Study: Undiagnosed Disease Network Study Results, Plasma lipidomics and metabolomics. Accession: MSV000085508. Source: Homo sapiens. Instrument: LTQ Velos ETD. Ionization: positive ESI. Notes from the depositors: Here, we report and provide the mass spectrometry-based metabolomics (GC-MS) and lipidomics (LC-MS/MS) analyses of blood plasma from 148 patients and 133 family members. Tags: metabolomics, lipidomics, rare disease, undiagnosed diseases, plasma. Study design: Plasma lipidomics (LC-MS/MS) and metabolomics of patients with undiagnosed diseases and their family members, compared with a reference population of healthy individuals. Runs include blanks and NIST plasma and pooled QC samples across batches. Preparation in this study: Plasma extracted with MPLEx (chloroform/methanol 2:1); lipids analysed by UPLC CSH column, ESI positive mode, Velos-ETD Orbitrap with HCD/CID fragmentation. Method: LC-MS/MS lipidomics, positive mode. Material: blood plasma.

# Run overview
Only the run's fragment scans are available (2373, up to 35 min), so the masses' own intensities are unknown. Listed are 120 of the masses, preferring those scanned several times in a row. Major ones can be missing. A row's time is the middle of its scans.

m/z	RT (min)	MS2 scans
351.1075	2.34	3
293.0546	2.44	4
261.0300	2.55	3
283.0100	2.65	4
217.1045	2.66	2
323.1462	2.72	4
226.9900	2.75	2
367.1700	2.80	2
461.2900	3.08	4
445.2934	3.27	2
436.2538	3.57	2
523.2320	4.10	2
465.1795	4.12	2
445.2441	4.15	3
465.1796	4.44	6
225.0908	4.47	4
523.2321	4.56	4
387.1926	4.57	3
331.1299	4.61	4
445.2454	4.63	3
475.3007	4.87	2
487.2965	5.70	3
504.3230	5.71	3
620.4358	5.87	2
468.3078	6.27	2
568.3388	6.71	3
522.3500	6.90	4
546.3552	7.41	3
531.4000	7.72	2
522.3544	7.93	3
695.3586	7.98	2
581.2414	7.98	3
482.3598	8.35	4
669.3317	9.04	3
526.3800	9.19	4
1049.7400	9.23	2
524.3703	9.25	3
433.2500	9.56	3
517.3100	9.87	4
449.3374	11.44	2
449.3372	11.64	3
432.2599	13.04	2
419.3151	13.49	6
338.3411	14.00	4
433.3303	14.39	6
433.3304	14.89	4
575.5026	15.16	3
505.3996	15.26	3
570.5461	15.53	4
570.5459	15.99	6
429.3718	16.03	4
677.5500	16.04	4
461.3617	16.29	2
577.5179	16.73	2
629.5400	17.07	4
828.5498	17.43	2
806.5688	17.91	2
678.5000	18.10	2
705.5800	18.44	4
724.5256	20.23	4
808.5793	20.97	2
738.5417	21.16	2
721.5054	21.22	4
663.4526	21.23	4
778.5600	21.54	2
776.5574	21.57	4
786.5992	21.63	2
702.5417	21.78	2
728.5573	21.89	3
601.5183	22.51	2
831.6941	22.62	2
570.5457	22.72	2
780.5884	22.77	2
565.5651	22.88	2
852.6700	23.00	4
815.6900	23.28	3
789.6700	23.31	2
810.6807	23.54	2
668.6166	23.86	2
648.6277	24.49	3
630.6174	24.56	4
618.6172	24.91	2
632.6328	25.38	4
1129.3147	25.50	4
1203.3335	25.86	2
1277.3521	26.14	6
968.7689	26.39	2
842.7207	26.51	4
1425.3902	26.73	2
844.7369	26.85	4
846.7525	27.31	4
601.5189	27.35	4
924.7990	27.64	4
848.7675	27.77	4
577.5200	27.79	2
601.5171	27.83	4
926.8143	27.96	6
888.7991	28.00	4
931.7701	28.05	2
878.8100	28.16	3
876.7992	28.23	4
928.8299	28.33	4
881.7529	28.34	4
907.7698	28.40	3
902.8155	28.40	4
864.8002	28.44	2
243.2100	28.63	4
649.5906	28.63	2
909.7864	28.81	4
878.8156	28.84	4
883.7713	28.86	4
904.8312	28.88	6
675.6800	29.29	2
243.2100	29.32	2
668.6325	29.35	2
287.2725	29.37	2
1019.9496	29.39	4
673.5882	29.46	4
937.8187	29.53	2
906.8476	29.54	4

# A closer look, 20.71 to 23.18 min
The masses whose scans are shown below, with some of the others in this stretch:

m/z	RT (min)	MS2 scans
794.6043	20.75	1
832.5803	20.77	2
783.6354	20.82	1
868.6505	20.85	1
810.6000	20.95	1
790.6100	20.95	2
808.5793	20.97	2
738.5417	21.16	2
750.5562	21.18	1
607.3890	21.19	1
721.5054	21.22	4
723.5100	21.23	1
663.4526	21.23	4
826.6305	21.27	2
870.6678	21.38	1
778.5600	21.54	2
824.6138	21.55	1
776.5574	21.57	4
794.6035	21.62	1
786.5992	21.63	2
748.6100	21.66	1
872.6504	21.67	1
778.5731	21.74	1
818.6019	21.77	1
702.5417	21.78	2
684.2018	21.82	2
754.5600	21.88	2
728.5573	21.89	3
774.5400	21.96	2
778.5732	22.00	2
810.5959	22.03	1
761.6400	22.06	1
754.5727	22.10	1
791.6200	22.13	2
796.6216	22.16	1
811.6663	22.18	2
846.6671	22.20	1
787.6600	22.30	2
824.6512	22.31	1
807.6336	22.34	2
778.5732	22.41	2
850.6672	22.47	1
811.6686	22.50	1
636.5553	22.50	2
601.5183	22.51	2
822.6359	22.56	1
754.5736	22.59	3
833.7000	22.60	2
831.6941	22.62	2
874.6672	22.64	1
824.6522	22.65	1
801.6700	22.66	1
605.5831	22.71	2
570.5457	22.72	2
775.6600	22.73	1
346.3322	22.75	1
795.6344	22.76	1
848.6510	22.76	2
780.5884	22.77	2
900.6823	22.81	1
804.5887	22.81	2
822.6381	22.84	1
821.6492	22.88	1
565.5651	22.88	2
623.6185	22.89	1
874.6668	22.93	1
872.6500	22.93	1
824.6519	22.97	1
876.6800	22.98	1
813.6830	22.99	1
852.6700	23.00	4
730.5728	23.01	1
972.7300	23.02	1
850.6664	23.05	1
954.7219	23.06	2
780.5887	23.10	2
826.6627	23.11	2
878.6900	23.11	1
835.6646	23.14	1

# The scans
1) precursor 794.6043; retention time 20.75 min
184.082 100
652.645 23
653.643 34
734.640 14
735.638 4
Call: Ion formula probably C46H85NO7P+.

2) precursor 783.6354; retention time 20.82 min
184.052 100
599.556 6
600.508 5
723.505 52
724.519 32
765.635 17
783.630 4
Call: Ion formula probably C45H88N2O6P+. A better scan would help confirm this.

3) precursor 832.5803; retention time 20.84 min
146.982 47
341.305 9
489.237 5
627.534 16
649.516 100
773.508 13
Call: A weak lead: PC 38:4, C46H84NO8P, [M+Na]+. Estimated probability 0.50.
Annotated peaks:
  773.508: C43H75NaO8P+ (loss of C3H9N)
  627.534: C41H71O4+
  489.237: C25H39NaO6P+
  341.305: C21H41O3+
  146.982: C2H5NaO4P+

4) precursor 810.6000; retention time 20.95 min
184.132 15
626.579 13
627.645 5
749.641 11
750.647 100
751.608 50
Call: Ion formula probably C46H85NO8P+. Much of the strong signal is not assigned to this ion.

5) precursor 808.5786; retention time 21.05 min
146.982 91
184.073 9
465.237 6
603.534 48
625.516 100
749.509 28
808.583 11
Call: Ion C44H84NNaO8P+, likely [M+Na]+ of C44H84NO8P; structure open. Estimated probability 0.70.
Annotated peaks:
  808.583: C44H84NNaO8P+ precursor
  749.509: C41H75NaO8P+ (loss of C3H9N)
  603.534: C39H71O4+
  465.237: C23H39NaO6P+
  146.982: C2H5NaO4P+

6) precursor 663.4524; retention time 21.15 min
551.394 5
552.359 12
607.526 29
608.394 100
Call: Composition C42H64O4P+; not identified further. A better scan would help confirm this.

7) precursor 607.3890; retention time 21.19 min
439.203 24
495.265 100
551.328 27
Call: Ion C38H56O4P+, likely [M+H]+ of C38H55O4P; structure open. Estimated probability 0.88.
Annotated peaks:
  551.328: C34H48O4P+ (loss of C4H8)
  495.265: C30H40O4P+
  439.203: C26H32O4P+
Candidates for C38H55O4P [M+H]+, with the chance of each:
  CC(C)(C)c1ccc(OP(=O)(Oc2ccc(C(C)(C)C)cc2C(C)(C)C)Oc2ccc(C(C)(C)C)cc2C(C)(C)C)cc1 (in silico): 0.16
  (2-tert-butylphenyl) bis(2,4-ditert-butylphenyl) phosphate, CC(C)(C)c1ccc(OP(=O)(Oc2ccccc2C(C)(C)C)Oc2ccc(C(C)(C)C)cc2C(C)(C)C)c(C(C)(C)C)c1: 0.04
  something else: 0.80

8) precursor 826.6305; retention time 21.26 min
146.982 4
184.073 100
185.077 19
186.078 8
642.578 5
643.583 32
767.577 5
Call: Ion C47H89NO8P+, likely [M+H]+ of C47H88NO8P; structure open. Estimated probability 0.97.
Annotated peaks:
  184.073: C5H15NO4P+

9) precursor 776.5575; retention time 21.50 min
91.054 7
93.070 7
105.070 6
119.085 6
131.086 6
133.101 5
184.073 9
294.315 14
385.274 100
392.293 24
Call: Composition C45H79NO7P+; not identified further. Estimated probability 1.00.
Annotated peaks:
  392.293: C20H43NO4P+
  385.274: C25H37O3+
  294.315: C20H40N+
  184.073: C5H15NO4P+
  133.101: C10H13+
  131.086: C10H11+
  119.085: C9H11+
  105.070: C8H9+
  93.070: C7H9+
  91.054: C7H7+

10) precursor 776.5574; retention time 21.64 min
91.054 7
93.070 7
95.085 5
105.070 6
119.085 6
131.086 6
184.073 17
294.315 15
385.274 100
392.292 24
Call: Composition C45H79NO7P+; not identified further. Estimated probability 1.00.
Annotated peaks:
  392.292: C20H43NO4P+
  385.274: C25H37O3+
  294.315: C20H40N+
  184.073: C5H15NO4P+
  131.086: C10H11+
  119.085: C9H11+
  105.070: C8H9+
  95.085: C7H11+
  93.070: C7H9+
  91.054: C7H7+

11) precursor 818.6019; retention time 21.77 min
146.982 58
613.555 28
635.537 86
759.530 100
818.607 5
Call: Ion C46H86NNaO7P+, likely [M+Na]+ of C46H86NO7P; structure open. Estimated probability 0.99. Likely class: Glycerophospholipids.
Annotated peaks:
  818.607: C46H86NNaO7P+ precursor
  759.530: C43H77NaO7P+ (loss of C3H9N)
  613.555: C41H73O3+
  146.982: C2H5NaO4P+

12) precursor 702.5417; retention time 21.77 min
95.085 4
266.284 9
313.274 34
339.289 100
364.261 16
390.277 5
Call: Ion C39H77NO7P+, likely [M+H]+ of C39H76NO7P; structure open. Estimated probability 0.98. Likely class: Glycerophospholipids.
Annotated peaks:
  390.277: C20H41NO4P+
  364.261: C18H39NO4P+
  339.289: C21H39O3+
  313.274: C19H37O3+
  266.284: C18H36N+
  95.085: C7H11+

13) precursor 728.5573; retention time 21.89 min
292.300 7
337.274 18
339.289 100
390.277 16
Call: Ion C41H79NO7P+, likely [M+H]+ of C41H78NO7P; structure open. Estimated probability 0.97.
Annotated peaks:
  390.277: C20H41NO4P+
  339.289: C21H39O3+
  337.274: C21H37O3+
  292.300: C20H38N+

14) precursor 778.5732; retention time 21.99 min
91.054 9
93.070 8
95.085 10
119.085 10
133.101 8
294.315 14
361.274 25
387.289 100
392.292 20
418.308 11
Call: Composition C45H81NO7P+; not identified further. Estimated probability 1.00. Likely class: Glycerophospholipids.
Annotated peaks:
  418.308: C22H45NO4P+
  392.292: C20H43NO4P+
  387.289: C25H39O3+
  361.274: C23H37O3+
  294.315: C20H40N+
  133.101: C10H13+
  119.085: C9H11+
  95.085: C7H11+
  93.070: C7H9+
  91.054: C7H7+

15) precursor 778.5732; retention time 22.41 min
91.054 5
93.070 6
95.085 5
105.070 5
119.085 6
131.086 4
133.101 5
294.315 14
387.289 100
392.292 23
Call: Composition C45H81NO7P+; not identified further. Estimated probability 1.00.
Annotated peaks:
  392.292: C20H43NO4P+
  387.289: C25H39O3+
  294.315: C20H40N+
  133.101: C10H13+
  131.086: C10H11+
  119.085: C9H11+
  105.070: C8H9+
  95.085: C7H11+
  93.070: C7H9+
  91.054: C7H7+

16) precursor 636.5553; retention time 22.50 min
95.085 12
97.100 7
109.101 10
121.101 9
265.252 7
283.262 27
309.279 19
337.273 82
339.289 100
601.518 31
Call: Level 3: DG 18:1_18:2 | C39H70O5 | [M+NH4]+.
Annotated peaks:
  601.518: C39H69O4+ (loss of H2O + NH3)
  339.289: C21H39O3+
  337.273: C21H37O3+
  309.279: C20H37O2+
  283.262: C18H35O2+
  265.252: C18H33O+
  121.101: C9H13+
  109.101: C8H13+
  97.100: C7H13+
  95.085: C7H11+

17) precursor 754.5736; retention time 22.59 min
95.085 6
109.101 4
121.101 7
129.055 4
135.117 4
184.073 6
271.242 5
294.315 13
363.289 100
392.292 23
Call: Composition C43H81NO7P+; not identified further. Estimated probability 1.00.
Annotated peaks:
  392.292: C20H43NO4P+
  363.289: C23H39O3+
  294.315: C20H40N+
  271.242: C20H31+
  184.073: C5H15NO4P+
  135.117: C10H15+
  129.055: C6H9O3+
  121.101: C9H13+
  109.101: C8H13+
  95.085: C7H11+

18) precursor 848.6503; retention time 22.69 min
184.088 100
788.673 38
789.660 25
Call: Ion C50H91NO7P+, likely [M+H]+ of C50H90NO7P; structure open. A better scan would help confirm this. Estimated probability 0.72.

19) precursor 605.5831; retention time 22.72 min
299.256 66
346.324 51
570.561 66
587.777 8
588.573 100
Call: Reads as inorganic or metal-containing ion. A better scan would help confirm this. Estimated probability 0.78.

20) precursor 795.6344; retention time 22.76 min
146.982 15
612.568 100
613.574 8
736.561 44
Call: Ion C44H89N2NaO6P+, likely [M+Na]+ of C44H89N2O6P; structure open. Estimated probability 0.78.
Annotated peaks:
  736.561: C41H80NNaO6P+ (loss of C3H9N)
  146.982: C2H5NaO4P+

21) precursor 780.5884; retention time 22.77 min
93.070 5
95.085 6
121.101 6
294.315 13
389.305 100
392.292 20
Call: Composition C45H83NO7P+; not identified further. Estimated probability 1.00.
Annotated peaks:
  392.292: C20H43NO4P+
  389.305: C25H41O3+
  294.315: C20H40N+
  121.101: C9H13+
  95.085: C7H11+
  93.070: C7H9+

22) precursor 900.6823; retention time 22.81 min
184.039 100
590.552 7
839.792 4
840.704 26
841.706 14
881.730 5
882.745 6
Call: A weak lead: PC O-46:8, C54H94NO7P, [M+H]+. A better scan would help confirm this. Estimated probability 0.68.
Annotated peaks:
  184.039: C11H6NO2+

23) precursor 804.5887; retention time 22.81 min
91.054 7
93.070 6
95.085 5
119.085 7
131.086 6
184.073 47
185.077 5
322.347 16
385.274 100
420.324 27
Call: Composition C47H83NO7P+; not identified further. Estimated probability 1.00.
Annotated peaks:
  420.324: C22H47NO4P+
  385.274: C25H37O3+
  322.347: C22H44N+
  184.073: C5H15NO4P+
  131.086: C10H11+
  119.085: C9H11+
  95.085: C7H11+
  93.070: C7H9+
  91.054: C7H7+

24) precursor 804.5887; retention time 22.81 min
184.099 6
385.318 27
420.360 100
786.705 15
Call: Composition C47H83NO7P+; not identified further. A better scan would help confirm this. Estimated probability 0.98.
Annotated peaks:
  420.360: C23H51NO3P+

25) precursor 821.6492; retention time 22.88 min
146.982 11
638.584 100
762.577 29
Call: Ion C46H91N2NaO6P+, likely [M+Na]+ of C46H91N2O6P; structure open. Estimated probability 0.99.
Annotated peaks:
  762.577: C43H82NNaO6P+ (loss of C3H9N)
  146.982: C2H5NaO4P+

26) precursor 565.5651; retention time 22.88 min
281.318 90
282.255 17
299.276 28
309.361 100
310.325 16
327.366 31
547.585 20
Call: Composition C36H73N2O2+; not identified further. A better scan would help confirm this. Much of the strong signal is not assigned to this ion.

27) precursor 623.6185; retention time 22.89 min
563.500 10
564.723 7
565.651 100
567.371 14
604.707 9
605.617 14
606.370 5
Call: Reads as inorganic or metal-containing ion. A better scan would help confirm this. Estimated probability 0.78.

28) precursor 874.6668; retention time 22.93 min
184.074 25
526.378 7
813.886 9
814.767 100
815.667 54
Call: Ion formula probably C52H93NO7P+. A better scan would help confirm this. Much of the strong signal is not assigned to this ion.

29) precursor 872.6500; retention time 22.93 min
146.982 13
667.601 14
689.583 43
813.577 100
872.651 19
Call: Ion C50H92NNaO7P+, likely [M+Na]+ of C50H92NO7P; structure open. Estimated probability 0.97.
Annotated peaks:
  872.651: C50H92NNaO7P+ precursor
  813.577: C47H83NaO7P+ (loss of C3H9N)
  146.982: C2H5NaO4P+

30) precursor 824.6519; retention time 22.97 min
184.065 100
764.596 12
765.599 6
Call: Ion C48H91NO7P+, likely [M+H]+ of C48H90NO7P; structure open. A better scan would help confirm this. Estimated probability 0.78.
Annotated peaks:
  764.596: C45H83NO6P+ (loss of C3H8O)

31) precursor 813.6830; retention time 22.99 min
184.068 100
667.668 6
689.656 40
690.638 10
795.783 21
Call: Ion formula probably C47H94N2O6P+.

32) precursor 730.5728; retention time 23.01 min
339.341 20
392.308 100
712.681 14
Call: Composition C41H81NO7P+; not identified further. A better scan would help confirm this. Estimated probability 0.96.

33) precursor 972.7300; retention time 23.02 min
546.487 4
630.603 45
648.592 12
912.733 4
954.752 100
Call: Ion formula probably C54H102NO13+. A better scan would help confirm this. Much of the strong signal is not assigned to this ion.

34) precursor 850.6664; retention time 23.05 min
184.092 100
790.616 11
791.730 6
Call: Composition C50H93NO7P+; not identified further. A better scan would help confirm this. Much of the strong signal is not assigned to this ion.

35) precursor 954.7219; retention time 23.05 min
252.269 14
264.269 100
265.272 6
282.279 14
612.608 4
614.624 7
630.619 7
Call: A weak lead: Hex2Cer 42:2;O2, C54H101NO13, [M+H-H2O]+. Estimated probability 0.60.
Annotated peaks:
  630.619: C42H80NO2+
  614.624: C42H80NO+
  612.608: C42H78NO+
  282.279: C18H36NO+
  264.269: C18H34N+
  252.269: C17H34N+

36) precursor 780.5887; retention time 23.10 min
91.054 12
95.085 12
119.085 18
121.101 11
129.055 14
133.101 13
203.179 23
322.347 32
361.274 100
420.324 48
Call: Composition C45H83NO7P+; not identified further. Estimated probability 1.00. Likely class: Glycerophospholipids.
Annotated peaks:
  420.324: C22H47NO4P+
  361.274: C23H37O3+
  322.347: C22H44N+
  203.179: C15H23+
  133.101: C10H13+
  129.055: C6H9O3+
  121.101: C9H13+
  119.085: C9H11+
  95.085: C7H11+
  91.054: C7H7+

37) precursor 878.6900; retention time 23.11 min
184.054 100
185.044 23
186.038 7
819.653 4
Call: Ion formula probably C52H95NO7P+. The selected precursor is its M+2 isotope peak.

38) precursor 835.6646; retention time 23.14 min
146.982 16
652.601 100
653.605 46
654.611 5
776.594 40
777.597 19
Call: Lipid SM 42:2;O2 (C47H93N2O6P, [M+Na]+); chains and positions are not fixed. Estimated probability 1.00.
Annotated peaks:
  776.594: C44H84NNaO6P+ (loss of C3H9N)
  146.982: C2H5NaO4P+

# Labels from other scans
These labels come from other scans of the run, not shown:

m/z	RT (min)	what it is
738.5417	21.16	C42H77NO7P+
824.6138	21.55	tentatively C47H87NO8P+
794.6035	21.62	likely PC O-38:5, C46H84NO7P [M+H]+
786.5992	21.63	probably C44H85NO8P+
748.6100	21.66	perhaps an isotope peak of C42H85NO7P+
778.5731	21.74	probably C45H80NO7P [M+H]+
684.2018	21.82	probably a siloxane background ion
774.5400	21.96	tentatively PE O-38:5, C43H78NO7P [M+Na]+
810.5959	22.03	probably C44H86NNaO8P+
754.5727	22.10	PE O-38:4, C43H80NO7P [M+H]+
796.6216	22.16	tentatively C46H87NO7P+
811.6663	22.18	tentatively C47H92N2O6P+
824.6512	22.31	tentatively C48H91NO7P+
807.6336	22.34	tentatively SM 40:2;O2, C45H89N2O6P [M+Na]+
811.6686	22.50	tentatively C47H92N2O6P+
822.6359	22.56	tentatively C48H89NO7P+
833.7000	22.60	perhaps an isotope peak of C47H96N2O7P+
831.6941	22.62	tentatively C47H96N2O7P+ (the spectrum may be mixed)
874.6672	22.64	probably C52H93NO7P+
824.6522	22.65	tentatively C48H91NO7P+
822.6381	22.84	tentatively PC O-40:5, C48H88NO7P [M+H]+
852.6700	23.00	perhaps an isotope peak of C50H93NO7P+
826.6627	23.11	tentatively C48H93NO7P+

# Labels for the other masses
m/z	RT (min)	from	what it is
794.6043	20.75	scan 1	tentatively C46H85NO7P+
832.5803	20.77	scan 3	tentatively PC 38:4, C46H84NO8P [M+Na]+
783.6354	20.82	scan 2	tentatively C45H88N2O6P+
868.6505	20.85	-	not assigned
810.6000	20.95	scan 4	tentatively C46H85NO8P+ (the spectrum may be mixed)
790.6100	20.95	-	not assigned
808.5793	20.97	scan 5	probably C44H84NO8P [M+Na]+
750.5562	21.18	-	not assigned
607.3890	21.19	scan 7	probably C38H55O4P [M+H]+
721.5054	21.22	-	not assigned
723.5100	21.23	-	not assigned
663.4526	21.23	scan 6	probably C42H64O4P+
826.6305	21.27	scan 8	probably C47H88NO8P [M+H]+
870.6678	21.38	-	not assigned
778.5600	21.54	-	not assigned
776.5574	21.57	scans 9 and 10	C45H79NO7P+
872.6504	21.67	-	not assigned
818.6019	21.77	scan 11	probably C46H86NO7P [M+Na]+
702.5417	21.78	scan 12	probably C39H76NO7P [M+H]+
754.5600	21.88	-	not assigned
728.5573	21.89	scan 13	probably C41H78NO7P [M+H]+
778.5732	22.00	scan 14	C45H81NO7P+
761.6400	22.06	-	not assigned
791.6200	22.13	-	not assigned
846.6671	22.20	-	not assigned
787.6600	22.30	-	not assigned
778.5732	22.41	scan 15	C45H81NO7P+
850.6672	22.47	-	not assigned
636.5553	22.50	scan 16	DG 18:1_18:2, C39H70O5 [M+NH4]+
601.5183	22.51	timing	probably [M+H-H2O]+ of the molecule that gives 636.5553 (DG 18:1_18:2)
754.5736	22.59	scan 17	C43H81NO7P+
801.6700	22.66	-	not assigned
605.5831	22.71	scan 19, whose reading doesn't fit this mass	not assigned
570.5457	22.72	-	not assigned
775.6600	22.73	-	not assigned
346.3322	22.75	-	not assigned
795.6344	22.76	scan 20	probably C44H89N2O6P [M+Na]+
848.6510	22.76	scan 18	probably C50H90NO7P [M+H]+
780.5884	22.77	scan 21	C45H83NO7P+
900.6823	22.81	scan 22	tentatively PC O-46:8, C54H94NO7P [M+H]+
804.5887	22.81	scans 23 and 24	C47H83NO7P+
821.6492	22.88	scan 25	probably C46H91N2O6P [M+Na]+
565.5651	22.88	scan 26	probably C36H73N2O2+ (the spectrum may be mixed)
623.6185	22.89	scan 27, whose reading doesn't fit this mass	not assigned
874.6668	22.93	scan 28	tentatively C52H93NO7P+ (the spectrum may be mixed)
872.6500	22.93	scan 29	probably C50H92NO7P [M+Na]+
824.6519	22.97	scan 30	probably C48H90NO7P [M+H]+
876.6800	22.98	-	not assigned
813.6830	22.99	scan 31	tentatively C47H94N2O6P+
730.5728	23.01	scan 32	probably C41H81NO7P+
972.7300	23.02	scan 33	tentatively C54H102NO13+ (the spectrum may be mixed)
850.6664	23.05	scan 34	probably C50H93NO7P+ (the spectrum may be mixed)
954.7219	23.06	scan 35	tentatively Hex2Cer 42:2;O2, C54H101NO13 [M+H-H2O]+
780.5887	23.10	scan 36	C45H83NO7P+
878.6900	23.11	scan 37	perhaps an isotope peak of C52H95NO7P+
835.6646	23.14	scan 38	SM 42:2;O2, C47H93N2O6P [M+Na]+

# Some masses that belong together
- At 22.50 min, 2 masses probably come from one molecule, DG 18:1_18:2 (C39H70O5): 636.5553 [M+NH4]+ and 601.5183 [M+H-H2O]+.